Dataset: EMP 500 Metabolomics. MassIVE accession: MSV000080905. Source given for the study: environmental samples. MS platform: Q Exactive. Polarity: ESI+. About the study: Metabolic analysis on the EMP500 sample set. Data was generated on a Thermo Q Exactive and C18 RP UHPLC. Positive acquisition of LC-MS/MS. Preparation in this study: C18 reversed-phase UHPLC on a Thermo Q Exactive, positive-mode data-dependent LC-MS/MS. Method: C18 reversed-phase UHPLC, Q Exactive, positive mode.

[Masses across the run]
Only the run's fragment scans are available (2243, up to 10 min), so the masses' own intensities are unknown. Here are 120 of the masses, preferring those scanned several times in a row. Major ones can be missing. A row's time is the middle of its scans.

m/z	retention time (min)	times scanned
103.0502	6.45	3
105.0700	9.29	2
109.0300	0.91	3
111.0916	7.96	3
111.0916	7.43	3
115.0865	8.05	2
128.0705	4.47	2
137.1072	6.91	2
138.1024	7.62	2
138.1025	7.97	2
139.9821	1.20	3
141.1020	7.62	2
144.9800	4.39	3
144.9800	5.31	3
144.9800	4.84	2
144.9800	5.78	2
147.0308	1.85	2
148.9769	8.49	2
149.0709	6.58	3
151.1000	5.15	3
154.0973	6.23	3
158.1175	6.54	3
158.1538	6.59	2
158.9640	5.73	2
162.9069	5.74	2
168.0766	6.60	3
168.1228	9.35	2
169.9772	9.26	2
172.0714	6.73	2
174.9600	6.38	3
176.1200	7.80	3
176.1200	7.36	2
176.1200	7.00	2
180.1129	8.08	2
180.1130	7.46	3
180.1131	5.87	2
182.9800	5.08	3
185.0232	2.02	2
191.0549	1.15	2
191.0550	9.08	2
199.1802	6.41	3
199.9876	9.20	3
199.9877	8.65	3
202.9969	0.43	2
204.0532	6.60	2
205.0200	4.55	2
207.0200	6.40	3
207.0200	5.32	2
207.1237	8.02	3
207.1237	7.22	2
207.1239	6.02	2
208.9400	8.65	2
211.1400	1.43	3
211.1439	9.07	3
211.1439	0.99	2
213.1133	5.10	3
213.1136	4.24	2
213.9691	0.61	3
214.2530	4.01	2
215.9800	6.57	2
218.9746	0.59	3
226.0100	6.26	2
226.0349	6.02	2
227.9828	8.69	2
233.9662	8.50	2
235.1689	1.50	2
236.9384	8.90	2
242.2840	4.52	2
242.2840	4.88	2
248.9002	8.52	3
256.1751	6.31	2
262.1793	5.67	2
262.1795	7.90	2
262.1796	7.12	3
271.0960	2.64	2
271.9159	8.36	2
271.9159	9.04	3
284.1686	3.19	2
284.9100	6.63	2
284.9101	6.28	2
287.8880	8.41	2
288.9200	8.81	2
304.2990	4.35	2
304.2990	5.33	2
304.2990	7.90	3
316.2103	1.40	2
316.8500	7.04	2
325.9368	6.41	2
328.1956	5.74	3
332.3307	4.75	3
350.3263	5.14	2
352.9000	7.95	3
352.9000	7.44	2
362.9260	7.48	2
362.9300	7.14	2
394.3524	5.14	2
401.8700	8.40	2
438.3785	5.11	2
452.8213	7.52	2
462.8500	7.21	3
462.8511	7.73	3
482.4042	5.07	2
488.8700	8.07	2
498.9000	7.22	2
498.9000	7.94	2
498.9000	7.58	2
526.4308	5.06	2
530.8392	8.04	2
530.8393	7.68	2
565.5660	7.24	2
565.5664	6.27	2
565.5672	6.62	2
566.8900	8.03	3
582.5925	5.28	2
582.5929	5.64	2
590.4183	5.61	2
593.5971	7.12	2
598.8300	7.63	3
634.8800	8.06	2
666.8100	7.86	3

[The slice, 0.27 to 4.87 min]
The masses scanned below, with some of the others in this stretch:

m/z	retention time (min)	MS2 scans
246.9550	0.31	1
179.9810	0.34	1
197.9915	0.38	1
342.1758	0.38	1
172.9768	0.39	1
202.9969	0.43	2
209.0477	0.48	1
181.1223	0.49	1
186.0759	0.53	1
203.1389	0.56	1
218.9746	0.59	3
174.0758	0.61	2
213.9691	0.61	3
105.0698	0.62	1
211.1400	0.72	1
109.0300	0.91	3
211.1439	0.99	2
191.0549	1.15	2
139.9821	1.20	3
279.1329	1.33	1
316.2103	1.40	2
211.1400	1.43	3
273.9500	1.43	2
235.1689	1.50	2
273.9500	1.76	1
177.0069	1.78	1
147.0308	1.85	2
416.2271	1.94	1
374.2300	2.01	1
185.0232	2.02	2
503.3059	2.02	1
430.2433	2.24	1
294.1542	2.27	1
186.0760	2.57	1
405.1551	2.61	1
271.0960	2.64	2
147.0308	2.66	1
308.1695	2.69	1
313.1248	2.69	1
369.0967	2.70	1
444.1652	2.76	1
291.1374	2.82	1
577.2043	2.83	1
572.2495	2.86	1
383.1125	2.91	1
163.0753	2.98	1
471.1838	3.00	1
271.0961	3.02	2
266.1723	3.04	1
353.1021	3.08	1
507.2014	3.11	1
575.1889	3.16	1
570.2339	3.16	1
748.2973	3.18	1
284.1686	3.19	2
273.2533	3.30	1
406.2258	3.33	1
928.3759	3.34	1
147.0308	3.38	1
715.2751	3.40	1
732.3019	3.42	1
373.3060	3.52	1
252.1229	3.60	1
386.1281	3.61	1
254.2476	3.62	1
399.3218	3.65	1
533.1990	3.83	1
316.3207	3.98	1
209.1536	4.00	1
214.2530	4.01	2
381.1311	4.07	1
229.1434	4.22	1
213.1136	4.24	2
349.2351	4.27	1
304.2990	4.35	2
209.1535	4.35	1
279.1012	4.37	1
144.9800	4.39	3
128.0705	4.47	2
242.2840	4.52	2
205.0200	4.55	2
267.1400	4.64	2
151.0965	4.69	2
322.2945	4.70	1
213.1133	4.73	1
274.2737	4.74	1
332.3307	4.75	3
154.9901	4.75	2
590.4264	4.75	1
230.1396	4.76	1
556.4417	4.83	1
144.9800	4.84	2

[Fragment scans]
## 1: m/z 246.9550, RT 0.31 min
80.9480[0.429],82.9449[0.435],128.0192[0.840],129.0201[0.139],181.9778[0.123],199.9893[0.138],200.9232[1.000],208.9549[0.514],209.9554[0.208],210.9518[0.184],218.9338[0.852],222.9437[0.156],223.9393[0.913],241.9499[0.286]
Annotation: Likely inorganic or metal-containing ion.

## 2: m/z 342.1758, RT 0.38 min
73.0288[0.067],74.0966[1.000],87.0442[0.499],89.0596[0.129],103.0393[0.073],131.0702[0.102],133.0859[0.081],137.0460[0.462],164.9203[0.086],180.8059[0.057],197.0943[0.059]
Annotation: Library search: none. No confident formula. Small ions: 103.0393 C4H7O3+, 89.0596 C4H9O2+, 87.0442 C4H7O2+, 74.0966 C4H12N+, 73.0288 C3H5O2+.

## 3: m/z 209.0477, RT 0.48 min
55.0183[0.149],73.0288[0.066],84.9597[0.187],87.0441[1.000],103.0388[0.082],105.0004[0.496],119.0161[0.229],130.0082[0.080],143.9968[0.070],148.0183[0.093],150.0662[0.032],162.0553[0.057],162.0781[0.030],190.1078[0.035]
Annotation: Likely formula C7H12O5S ([M+H]+, ion C7H13O5S+).
Ranked candidates for C7H12O5S [M+H]+: COC(=O)CCS(=O)CCC(=O)O (in silico), p=0.20; none of these, p=0.80
Annotated peaks: 119.0161 C4H7O2S+; 105.0004 C3H5O2S+; 103.0388 C4H7O3+; 87.0441 C4H7O2+; 73.0288 C3H5O2+; 55.0183 C3H3O+

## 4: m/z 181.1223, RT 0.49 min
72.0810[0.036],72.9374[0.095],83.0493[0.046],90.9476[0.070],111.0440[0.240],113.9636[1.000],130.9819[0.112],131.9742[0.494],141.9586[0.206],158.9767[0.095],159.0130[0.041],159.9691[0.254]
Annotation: Ion formula probably C11H17O2+. Possibly formed in the source. Much of the strong signal is not assigned to this ion.

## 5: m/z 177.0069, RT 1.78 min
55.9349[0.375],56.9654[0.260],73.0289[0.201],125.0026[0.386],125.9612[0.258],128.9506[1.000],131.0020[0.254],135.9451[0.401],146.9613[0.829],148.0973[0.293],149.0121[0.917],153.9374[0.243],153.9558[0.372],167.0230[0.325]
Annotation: Reads as iron adduct ion (FeC2H9N4O2+).

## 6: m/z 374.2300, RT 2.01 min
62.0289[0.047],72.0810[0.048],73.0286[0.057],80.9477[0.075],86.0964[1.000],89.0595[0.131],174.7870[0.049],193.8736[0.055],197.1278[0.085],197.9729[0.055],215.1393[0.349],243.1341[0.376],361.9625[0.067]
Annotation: Likely formula C17H31N3O6 ([M+H]+, ion C17H32N3O6+).
Annotated peaks: 243.1341 C11H19N2O4+; 215.1393 C10H19N2O3+; 197.1278 C10H17N2O2+; 89.0595 C4H9O2+; 86.0964 C5H12N+; 73.0286 C3H5O2+; 72.0810 C4H10N+

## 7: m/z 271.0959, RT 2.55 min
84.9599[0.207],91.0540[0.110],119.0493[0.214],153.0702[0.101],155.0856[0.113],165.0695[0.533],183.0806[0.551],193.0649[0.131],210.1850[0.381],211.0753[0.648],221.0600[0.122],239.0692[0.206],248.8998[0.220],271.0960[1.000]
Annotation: Ion formula C16H15O4+; adduct and structure open.
Annotated peaks: 271.0960 C16H15O4+ (precursor); 239.0692 C15H11O3+; 221.0600 C15H9O2+; 211.0753 C14H11O2+; 193.0649 C14H9O+; 183.0806 C13H11O+; 165.0695 C13H9+; 155.0856 C12H11+; 153.0702 C12H9+; 119.0493 C8H7O+; 91.0540 C7H7+

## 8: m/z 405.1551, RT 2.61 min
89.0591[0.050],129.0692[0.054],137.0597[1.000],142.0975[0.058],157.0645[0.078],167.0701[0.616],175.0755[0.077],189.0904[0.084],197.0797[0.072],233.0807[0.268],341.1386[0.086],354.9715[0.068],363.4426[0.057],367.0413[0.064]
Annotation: Likely formula C21H24O8 ([M+H]+, ion C21H25O8+).
Annotated peaks: 341.1386 C20H21O5+; 233.0807 C13H13O4+; 189.0904 C12H13O2+; 175.0755 C11H11O2+; 167.0701 C9H11O3+; 157.0645 C11H9O+; 137.0597 C8H9O2+; 129.0692 C10H9+; 89.0591 C4H9O2+

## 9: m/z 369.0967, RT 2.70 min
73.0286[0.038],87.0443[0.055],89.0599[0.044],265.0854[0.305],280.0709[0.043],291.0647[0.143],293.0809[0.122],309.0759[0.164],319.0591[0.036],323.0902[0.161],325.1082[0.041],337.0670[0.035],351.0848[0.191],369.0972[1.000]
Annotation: Likely formula C20H16O7 ([M+H]+, ion C20H17O7+).
Annotated peaks: 369.0972 C20H17O7+ (precursor); 351.0848 C20H15O6+; 325.1082 C19H17O5+; 323.0902 C19H15O5+; 319.0591 C19H11O5+; 309.0759 C18H13O5+; 293.0809 C18H13O4+; 291.0647 C18H11O4+; 265.0854 C17H13O3+; 89.0599 C4H9O2+; 87.0443 C4H7O2+; 73.0286 C3H5O2+

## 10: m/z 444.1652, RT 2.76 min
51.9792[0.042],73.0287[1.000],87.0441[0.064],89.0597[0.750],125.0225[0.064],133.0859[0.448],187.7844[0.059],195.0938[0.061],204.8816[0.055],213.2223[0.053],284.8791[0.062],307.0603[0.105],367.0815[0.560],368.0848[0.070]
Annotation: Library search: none. Candidate ion formulas, none certain: C23H26NO8+ 0.81. Assuming C23H26NO8+: fragments: 367.0815 C20H15O7+, 133.0859 C6H13O3+, 125.0225 C6H5O3+, 89.0597 C4H9O2+, 87.0441 C4H7O2+, 73.0287 C3H5O2+.

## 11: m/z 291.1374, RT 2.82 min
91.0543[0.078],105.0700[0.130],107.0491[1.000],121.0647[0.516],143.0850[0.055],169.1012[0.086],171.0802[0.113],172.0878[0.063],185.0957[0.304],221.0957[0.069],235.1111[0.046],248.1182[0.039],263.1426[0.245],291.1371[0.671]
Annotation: Ion formula C20H19O2+; adduct and structure open.
Annotated peaks: 291.1371 C20H19O2+ (precursor); 263.1426 C19H19O+; 235.1111 C17H15O+; 221.0957 C16H13O+; 185.0957 C13H13O+; 171.0802 C12H11O+; 169.1012 C13H13+; 143.0850 C11H11+; 121.0647 C8H9O+; 107.0491 C7H7O+; 105.0700 C8H9+; 91.0543 C7H7+

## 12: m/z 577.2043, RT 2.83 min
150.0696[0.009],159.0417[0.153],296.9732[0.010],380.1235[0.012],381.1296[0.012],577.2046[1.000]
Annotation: Likely formula C30H34O10 ([M+Na]+, ion C30H34NaO10+). This ion alone may not settle the call.
Annotated peaks: 577.2046 C30H34NaO10+ (precursor); 381.1296 C20H22NaO6+; 159.0417 C8H8NaO2+

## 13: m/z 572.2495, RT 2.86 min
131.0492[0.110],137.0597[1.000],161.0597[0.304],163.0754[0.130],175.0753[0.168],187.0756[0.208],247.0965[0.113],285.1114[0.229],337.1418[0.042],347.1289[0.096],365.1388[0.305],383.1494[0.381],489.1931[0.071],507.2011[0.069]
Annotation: Elutes with scan 12, and together they fit one molecule, C30H34O10, as [M+Na]+ there and [M+NH4]+ here. That would make the ion C30H38NO10+.
Annotated peaks: 507.2011 C29H31O8+; 489.1931 C29H29O7+; 383.1494 C22H23O6+; 365.1388 C22H21O5+; 347.1289 C22H19O4+; 337.1418 C21H21O4+; 285.1114 C17H17O4+; 247.0965 C14H15O4+; 187.0756 C12H11O2+; 175.0753 C11H11O2+; 163.0754 C10H11O2+; 161.0597 C10H9O2+; 137.0597 C8H9O2+; 131.0492 C9H7O+

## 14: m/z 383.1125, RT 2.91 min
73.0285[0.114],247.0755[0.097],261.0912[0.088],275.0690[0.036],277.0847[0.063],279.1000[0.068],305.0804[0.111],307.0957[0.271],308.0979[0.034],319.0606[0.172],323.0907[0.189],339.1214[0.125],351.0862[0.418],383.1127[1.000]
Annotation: Likely formula C21H18O7 ([M+H]+, ion C21H19O7+).
Annotated peaks: 383.1127 C21H19O7+ (precursor); 351.0862 C20H15O6+; 339.1214 C20H19O5+; 323.0907 C19H15O5+; 319.0606 C19H11O5+; 307.0957 C19H15O4+; 305.0804 C19H13O4+; 279.1000 C18H15O3+; 277.0847 C18H13O3+; 275.0690 C18H11O3+; 261.0912 C18H13O2+; 247.0755 C17H11O2+; 73.0285 C3H5O2+

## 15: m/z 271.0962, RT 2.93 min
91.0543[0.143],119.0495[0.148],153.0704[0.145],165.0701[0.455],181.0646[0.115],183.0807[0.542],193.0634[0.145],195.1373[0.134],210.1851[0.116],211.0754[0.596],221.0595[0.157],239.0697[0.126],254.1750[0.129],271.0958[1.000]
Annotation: Likely formula C16H14O4 ([M+H]+, ion C16H15O4+).
Ranked candidates for C16H14O4 [M+H]+: COc1cc(C=Cc2ccc(O)c(C=O)c2)ccc1O, p=0.12; COc1cc(C=Cc2ccc(O)cc2)cc(C=O)c1O (in silico), p=0.05; none of these, p=0.83
Annotated peaks: 271.0958 C16H15O4+ (precursor); 239.0697 C15H11O3+; 221.0595 C15H9O2+; 211.0754 C14H11O2+; 183.0807 C13H11O+; 181.0646 C13H9O+; 165.0701 C13H9+; 153.0704 C12H9+; 119.0495 C8H7O+; 91.0543 C7H7+

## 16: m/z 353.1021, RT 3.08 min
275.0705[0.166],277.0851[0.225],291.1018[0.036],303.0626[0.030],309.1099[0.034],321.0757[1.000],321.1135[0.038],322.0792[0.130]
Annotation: Likely formula C20H16O6 ([M+H]+, ion C20H17O6+).
Annotated peaks: 321.0757 C19H13O5+; 277.0851 C18H13O3+; 275.0705 C18H11O3+

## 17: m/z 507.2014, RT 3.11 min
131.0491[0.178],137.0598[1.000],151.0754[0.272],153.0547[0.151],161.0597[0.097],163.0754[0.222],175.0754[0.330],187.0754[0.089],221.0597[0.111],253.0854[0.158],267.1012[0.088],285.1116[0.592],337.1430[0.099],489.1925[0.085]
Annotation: Likely formula C29H30O8 ([M+H]+, ion C29H31O8+).
Annotated peaks: 489.1925 C29H29O7+; 337.1430 C21H21O4+; 285.1116 C17H17O4+; 267.1012 C17H15O3+; 253.0854 C16H13O3+; 221.0597 C15H9O2+; 187.0754 C12H11O2+; 175.0754 C11H11O2+; 163.0754 C10H11O2+; 161.0597 C10H9O2+; 153.0547 C8H9O3+; 151.0754 C9H11O2+; 137.0598 C8H9O2+; 131.0491 C9H7O+

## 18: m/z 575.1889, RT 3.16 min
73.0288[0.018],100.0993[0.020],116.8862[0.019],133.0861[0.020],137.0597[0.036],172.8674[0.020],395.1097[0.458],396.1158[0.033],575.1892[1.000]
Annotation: Ion formula probably C30H32NaO10+.
Annotated peaks: 575.1892 C30H32NaO10+ (precursor); 395.1097 C20H20NaO7+; 137.0597 C8H9O2+; 133.0861 C6H13O3+

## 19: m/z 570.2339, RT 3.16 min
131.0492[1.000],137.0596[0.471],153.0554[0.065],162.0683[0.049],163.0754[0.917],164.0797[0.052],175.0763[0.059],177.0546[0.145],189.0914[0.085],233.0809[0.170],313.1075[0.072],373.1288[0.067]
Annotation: Likely formula C30H32O10 ([M+NH4]+, ion C30H36NO10+).
Annotated peaks: 373.1288 C20H21O7+; 313.1075 C18H17O5+; 233.0809 C13H13O4+; 189.0914 C12H13O2+; 177.0546 C10H9O3+; 175.0763 C11H11O2+; 163.0754 C10H11O2+; 153.0554 C8H9O3+; 137.0596 C8H9O2+; 131.0492 C9H7O+

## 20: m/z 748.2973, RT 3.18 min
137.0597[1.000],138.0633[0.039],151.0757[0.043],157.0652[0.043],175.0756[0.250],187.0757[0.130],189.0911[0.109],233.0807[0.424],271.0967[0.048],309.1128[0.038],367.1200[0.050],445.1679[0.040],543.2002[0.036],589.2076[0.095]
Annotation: Likely formula C40H42O13 ([M+NH4]+, ion C40H46NO13+). Likely class: Furanoid lignans.
Annotated peaks: 589.2076 C33H33O10+; 271.0967 C16H15O4+; 233.0807 C13H13O4+; 189.0911 C12H13O2+; 187.0757 C12H11O2+; 175.0756 C11H11O2+; 157.0652 C11H9O+; 151.0757 C9H11O2+; 137.0597 C8H9O2+

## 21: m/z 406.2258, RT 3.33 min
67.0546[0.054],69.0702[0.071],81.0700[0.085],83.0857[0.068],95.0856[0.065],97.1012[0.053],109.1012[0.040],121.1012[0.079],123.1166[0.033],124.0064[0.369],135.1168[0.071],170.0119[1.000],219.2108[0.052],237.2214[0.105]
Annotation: Level 3: related to FA 16:1 amide of alanine, with +O3S (+79.9568 Da). So [M+H]+ of C19H35NO6S. The formula is firmer than the structure.
Annotated peaks: 237.2214 C16H29O+; 219.2108 C16H27+; 170.0119 C3H8NO5S+; 135.1168 C10H15+; 123.1166 C9H15+; 121.1012 C9H13+; 109.1012 C8H13+; 97.1012 C7H13+; 95.0856 C7H11+; 83.0857 C6H11+; 81.0700 C6H9+

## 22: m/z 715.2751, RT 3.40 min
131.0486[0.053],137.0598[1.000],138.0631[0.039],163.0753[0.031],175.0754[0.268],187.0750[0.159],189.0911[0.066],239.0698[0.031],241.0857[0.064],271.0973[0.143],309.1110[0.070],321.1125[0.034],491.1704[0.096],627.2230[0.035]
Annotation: Likely formula C40H42O12 ([M+H]+, ion C40H43O12+).
Ranked candidates for C40H42O12 [M+H]+: COc1cc(C2OCC3C(c4cc(OC)c(O)c(-c5cc(C6OCC7C(c8ccc(O)c(OC)c8)OCC67)cc(OC)c5O)c4)OCC23)ccc1O, p=0.10; COc1cc(CC2COC(=O)C2Cc2cc(OC)c(O)c(-c3cc(CC4COC(=O)C4Cc4ccc(O)c(OC)c4)cc(OC)c3O)c2)ccc1O (in silico), p=0.03; none of these, p=0.87
Annotated peaks: 491.1704 C28H27O8+; 309.1110 C19H17O4+; 271.0973 C16H15O4+; 241.0857 C15H13O3+; 189.0911 C12H13O2+; 187.0750 C12H11O2+; 175.0754 C11H11O2+; 137.0598 C8H9O2+; 131.0486 C9H7O+

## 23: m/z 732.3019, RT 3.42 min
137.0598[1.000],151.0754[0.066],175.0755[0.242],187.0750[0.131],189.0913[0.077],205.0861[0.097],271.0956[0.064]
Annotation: Elutes with scan 22, and together they fit one molecule, C40H42O12, as [M+H]+ there and [M+NH4]+ here. [M+NH4]+ of C40H42O12; a weak lead is COc1cc(C2OCC3C(c4cc(OC)c(O)c(-c5cc(C6OCC7C(c8ccc(O)c(OC)c8)OCC67)cc(OC)c5O)c4)OCC23)ccc1O or something close to it.
Ranked candidates for C40H42O12 [M+NH4]+: COc1cc(C2OCC3C(c4cc(OC)c(O)c(-c5cc(C6OCC7C(c8ccc(O)c(OC)c8)OCC67)cc(OC)c5O)c4)OCC23)ccc1O, p=0.39; none of these, p=0.61
Annotated peaks: 271.0956 C16H15O4+; 205.0861 C12H13O3+; 189.0913 C12H13O2+; 187.0750 C12H11O2+; 175.0755 C11H11O2+; 151.0754 C9H11O2+; 137.0598 C8H9O2+

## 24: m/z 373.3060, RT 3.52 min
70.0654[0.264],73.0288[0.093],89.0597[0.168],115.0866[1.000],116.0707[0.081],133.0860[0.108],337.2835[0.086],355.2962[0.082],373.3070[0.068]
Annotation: Likely formula C20H40N2O4 ([M+H]+, ion C20H41N2O4+).
Annotated peaks: 373.3070 C20H41N2O4+ (precursor); 355.2962 C20H39N2O3+; 337.2835 C20H37N2O2+; 116.0707 C5H10NO2+; 115.0866 C5H11N2O+; 73.0288 C3H5O2+; 70.0654 C4H8N+

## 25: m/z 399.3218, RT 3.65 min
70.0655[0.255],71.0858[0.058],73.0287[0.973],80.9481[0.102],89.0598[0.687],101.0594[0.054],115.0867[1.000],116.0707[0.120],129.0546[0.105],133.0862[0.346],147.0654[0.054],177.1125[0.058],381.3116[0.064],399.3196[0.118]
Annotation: Ion formula probably C22H43N2O4+.
Annotated peaks: 399.3196 C22H43N2O4+ (precursor); 381.3116 C22H41N2O3+; 147.0654 C6H11O4+; 129.0546 C6H9O3+; 116.0707 C5H10NO2+; 115.0867 C5H11N2O+; 101.0594 C5H9O2+; 73.0287 C3H5O2+; 71.0858 C5H11+; 70.0655 C4H8N+

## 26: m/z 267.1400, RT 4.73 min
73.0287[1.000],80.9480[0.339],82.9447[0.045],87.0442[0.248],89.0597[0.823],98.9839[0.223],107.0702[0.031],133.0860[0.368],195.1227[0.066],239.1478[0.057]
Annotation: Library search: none. No confident formula. Small ions: 89.0597 C4H9O2+, 87.0442 C4H7O2+, 73.0287 C3H5O2+.

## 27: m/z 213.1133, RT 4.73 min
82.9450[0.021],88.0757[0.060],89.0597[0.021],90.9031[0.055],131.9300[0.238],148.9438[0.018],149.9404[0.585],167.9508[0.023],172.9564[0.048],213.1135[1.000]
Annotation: Likely inorganic or metal-containing ion.

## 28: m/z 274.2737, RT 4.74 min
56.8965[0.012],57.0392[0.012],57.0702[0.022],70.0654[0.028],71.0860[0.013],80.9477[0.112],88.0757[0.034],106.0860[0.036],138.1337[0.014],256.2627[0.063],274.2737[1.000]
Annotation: Ion formula C16H36NO2+; adduct and structure open.
Annotated peaks: 274.2737 C16H36NO2+ (precursor); 256.2627 C16H34NO+; 71.0860 C5H11+; 57.0702 C4H9+

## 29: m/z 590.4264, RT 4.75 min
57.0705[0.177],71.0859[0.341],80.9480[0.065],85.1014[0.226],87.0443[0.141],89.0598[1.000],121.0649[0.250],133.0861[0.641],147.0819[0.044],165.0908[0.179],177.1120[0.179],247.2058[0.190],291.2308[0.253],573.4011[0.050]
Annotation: [M+NH4]+ of C31H56O9; a weak lead is CCCCCCCCCc1ccc(OCCOCCOCCOCCOCCOCCOCCOCCO)cc1 or something close to it. Likely class: Phenol ethers.
Ranked candidates for C31H56O9 [M+NH4]+: CCCCCCCCCc1ccc(OCCOCCOCCOCCOCCOCCOCCOCCO)cc1, p=0.42; CCCCCCC(C)(C)c1ccc(OCCOCCOCCOCCOCCOCCOCCOCCO)cc1, p=0.07; CCC(C)CCC(CC)c1ccc(OCCOCCOCCOCCOCCOCCOCCOCCO)cc1, p=0.03; none of these, p=0.48
Annotated peaks: 573.4011 C31H57O9+; 291.2308 C19H31O2+; 247.2058 C17H27O+; 165.0908 C10H13O2+; 121.0649 C8H9O+; 87.0443 C4H7O2+; 85.1014 C6H13+; 71.0859 C5H11+; 57.0705 C4H9+

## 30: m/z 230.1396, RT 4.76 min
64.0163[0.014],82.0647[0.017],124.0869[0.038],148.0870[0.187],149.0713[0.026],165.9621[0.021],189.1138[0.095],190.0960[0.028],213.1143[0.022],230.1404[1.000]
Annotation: Ion formula probably C12H16N5+.
Annotated peaks: 230.1404 C12H16N5+ (precursor); 213.1143 C12H13N4+; 189.1138 C10H13N4+; 148.0870 C8H10N3+; 124.0869 C6H10N3+; 82.0647 C5H8N+

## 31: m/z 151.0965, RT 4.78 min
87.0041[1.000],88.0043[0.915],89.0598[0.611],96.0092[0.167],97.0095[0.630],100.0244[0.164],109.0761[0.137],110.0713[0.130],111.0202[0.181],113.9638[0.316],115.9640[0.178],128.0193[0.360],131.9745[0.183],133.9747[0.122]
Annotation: Ion formula C6H15O4+; adduct and structure open. Much of the strong signal is not assigned to this ion.

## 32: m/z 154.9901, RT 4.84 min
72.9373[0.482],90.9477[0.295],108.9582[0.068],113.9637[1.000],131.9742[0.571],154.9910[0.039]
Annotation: Likely inorganic or metal-containing ion.

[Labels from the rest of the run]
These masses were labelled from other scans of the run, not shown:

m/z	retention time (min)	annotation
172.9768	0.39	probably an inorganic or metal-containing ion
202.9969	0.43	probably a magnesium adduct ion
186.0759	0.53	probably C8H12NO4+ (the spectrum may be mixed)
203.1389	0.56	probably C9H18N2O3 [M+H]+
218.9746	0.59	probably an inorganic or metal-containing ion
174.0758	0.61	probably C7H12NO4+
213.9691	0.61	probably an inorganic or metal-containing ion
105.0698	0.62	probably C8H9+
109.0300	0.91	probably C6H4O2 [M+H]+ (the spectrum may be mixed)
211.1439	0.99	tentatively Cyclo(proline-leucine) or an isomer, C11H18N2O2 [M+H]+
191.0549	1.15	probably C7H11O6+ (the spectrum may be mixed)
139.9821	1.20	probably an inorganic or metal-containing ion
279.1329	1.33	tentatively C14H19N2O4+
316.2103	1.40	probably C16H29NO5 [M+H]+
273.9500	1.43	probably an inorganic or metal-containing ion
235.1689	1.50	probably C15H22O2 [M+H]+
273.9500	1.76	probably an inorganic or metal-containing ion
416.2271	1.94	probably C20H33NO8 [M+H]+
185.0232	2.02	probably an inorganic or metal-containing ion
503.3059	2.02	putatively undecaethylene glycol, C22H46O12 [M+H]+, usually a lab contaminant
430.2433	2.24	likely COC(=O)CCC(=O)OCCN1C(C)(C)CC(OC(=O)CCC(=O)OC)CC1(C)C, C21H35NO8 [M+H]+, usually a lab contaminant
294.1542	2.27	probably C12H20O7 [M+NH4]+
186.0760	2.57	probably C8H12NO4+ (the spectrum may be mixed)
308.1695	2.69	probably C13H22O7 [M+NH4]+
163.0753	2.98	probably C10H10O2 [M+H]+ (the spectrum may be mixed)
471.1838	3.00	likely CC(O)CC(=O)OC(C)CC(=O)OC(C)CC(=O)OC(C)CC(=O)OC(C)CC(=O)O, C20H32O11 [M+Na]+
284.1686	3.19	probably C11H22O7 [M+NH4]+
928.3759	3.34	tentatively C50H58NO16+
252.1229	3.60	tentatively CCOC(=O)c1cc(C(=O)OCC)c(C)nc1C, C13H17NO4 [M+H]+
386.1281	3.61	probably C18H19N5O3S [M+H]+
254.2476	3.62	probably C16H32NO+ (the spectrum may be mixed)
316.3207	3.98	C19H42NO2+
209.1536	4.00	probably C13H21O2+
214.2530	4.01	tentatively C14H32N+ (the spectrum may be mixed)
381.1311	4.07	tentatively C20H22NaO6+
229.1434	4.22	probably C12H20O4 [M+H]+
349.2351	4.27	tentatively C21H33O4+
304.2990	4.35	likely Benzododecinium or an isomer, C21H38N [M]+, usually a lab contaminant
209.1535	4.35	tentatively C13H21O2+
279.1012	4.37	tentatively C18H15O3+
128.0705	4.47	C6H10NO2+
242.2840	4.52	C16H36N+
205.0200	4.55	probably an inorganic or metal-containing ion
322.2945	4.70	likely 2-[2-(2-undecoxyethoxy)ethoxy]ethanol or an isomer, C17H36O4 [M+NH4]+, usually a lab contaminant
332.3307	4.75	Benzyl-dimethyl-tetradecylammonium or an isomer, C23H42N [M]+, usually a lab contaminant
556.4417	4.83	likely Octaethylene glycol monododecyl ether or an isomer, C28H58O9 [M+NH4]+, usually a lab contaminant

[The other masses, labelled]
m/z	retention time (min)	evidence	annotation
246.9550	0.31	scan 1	probably an inorganic or metal-containing ion
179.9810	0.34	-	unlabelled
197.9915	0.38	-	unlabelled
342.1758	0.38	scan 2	unlabelled
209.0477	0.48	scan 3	probably C7H12O5S [M+H]+
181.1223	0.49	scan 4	tentatively C11H17O2+ (the spectrum may be mixed)
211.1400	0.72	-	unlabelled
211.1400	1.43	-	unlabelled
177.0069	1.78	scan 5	probably an iron adduct ion
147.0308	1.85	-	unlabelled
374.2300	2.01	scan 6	probably C17H31N3O6 [M+H]+
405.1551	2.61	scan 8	probably C21H24O8 [M+H]+
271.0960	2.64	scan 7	C16H15O4+
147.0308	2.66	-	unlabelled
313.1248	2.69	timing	probably [M+Na]+ of the molecule that gives 308.1695 (C13H22O7)
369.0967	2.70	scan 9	probably C20H16O7 [M+H]+
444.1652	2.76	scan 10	unlabelled
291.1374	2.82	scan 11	C20H19O2+
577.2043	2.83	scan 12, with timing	probably [M+Na]+ of the molecule that gives 572.2495 (C30H34O10)
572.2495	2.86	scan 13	probably C30H34O10 [M+NH4]+
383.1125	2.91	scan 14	probably C21H18O7 [M+H]+
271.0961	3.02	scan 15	probably C16H14O4 [M+H]+
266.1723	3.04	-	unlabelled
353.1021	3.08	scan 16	probably C20H16O6 [M+H]+
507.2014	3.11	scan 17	probably C29H30O8 [M+H]+
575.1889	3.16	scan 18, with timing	probably [M+Na]+ of the molecule that gives 570.2339 (C30H32O10)
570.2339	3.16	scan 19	probably C30H32O10 [M+NH4]+
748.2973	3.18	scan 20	probably C40H42O13 [M+NH4]+
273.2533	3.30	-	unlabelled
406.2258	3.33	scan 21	probably C19H35NO6S [M+H]+
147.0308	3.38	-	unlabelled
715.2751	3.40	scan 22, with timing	probably [M+H]+ of the molecule that gives 732.3019 (C40H42O12)
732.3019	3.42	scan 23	tentatively COc1cc(C2OCC3C(c4cc(OC)c(O)c(-c5cc(C6OCC7C(c8ccc(O)c(OC)c8)OCC67)cc(OC)c5O)c4)OCC23)ccc1O or an isomer, C40H42O12 [M+NH4]+
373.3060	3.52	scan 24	probably C20H40N2O4 [M+H]+
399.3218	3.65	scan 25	tentatively C22H43N2O4+
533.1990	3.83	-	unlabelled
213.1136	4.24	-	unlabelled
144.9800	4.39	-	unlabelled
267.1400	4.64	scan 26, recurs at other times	unlabelled (perhaps background, or a peak's tail)
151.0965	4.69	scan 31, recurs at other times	probably C6H15O4+ (the spectrum may be mixed) (perhaps background, or a peak's tail)
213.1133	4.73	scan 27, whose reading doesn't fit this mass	unlabelled
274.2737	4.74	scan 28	C16H36NO2+
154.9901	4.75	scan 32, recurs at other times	probably an inorganic or metal-containing ion (perhaps background, or a peak's tail)
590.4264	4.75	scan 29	tentatively CCCCCCCCCc1ccc(OCCOCCOCCOCCOCCOCCOCCOCCO)cc1 or an isomer, C31H56O9 [M+NH4]+, usually a lab contaminant
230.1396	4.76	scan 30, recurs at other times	tentatively C12H16N5+ (perhaps background, or a peak's tail)
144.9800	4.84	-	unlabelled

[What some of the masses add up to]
- At 2.69 min, 2 masses probably come from one molecule, C13H22O7: 308.1695 [M+NH4]+ and 313.1248 [M+Na]+.
- At 2.86 min, 2 masses probably come from one molecule, C30H34O10: 572.2495 [M+NH4]+ and 577.2043 [M+Na]+.
- At 3.16 min, 2 masses probably come from one molecule, C30H32O10: 570.2339 [M+NH4]+ and 575.1889 [M+Na]+.
- At 3.42 min, 2 masses probably come from one molecule, tentatively COc1cc(C2OCC3C(c4cc(OC)c(O)c(-c5cc(C6OCC7C(c8ccc(O)c(OC)c8)OCC67)cc(OC)c5O)c4)OCC23)ccc1O or an isomer (C40H42O12): 732.3019 [M+NH4]+ and 715.2751 [M+H]+.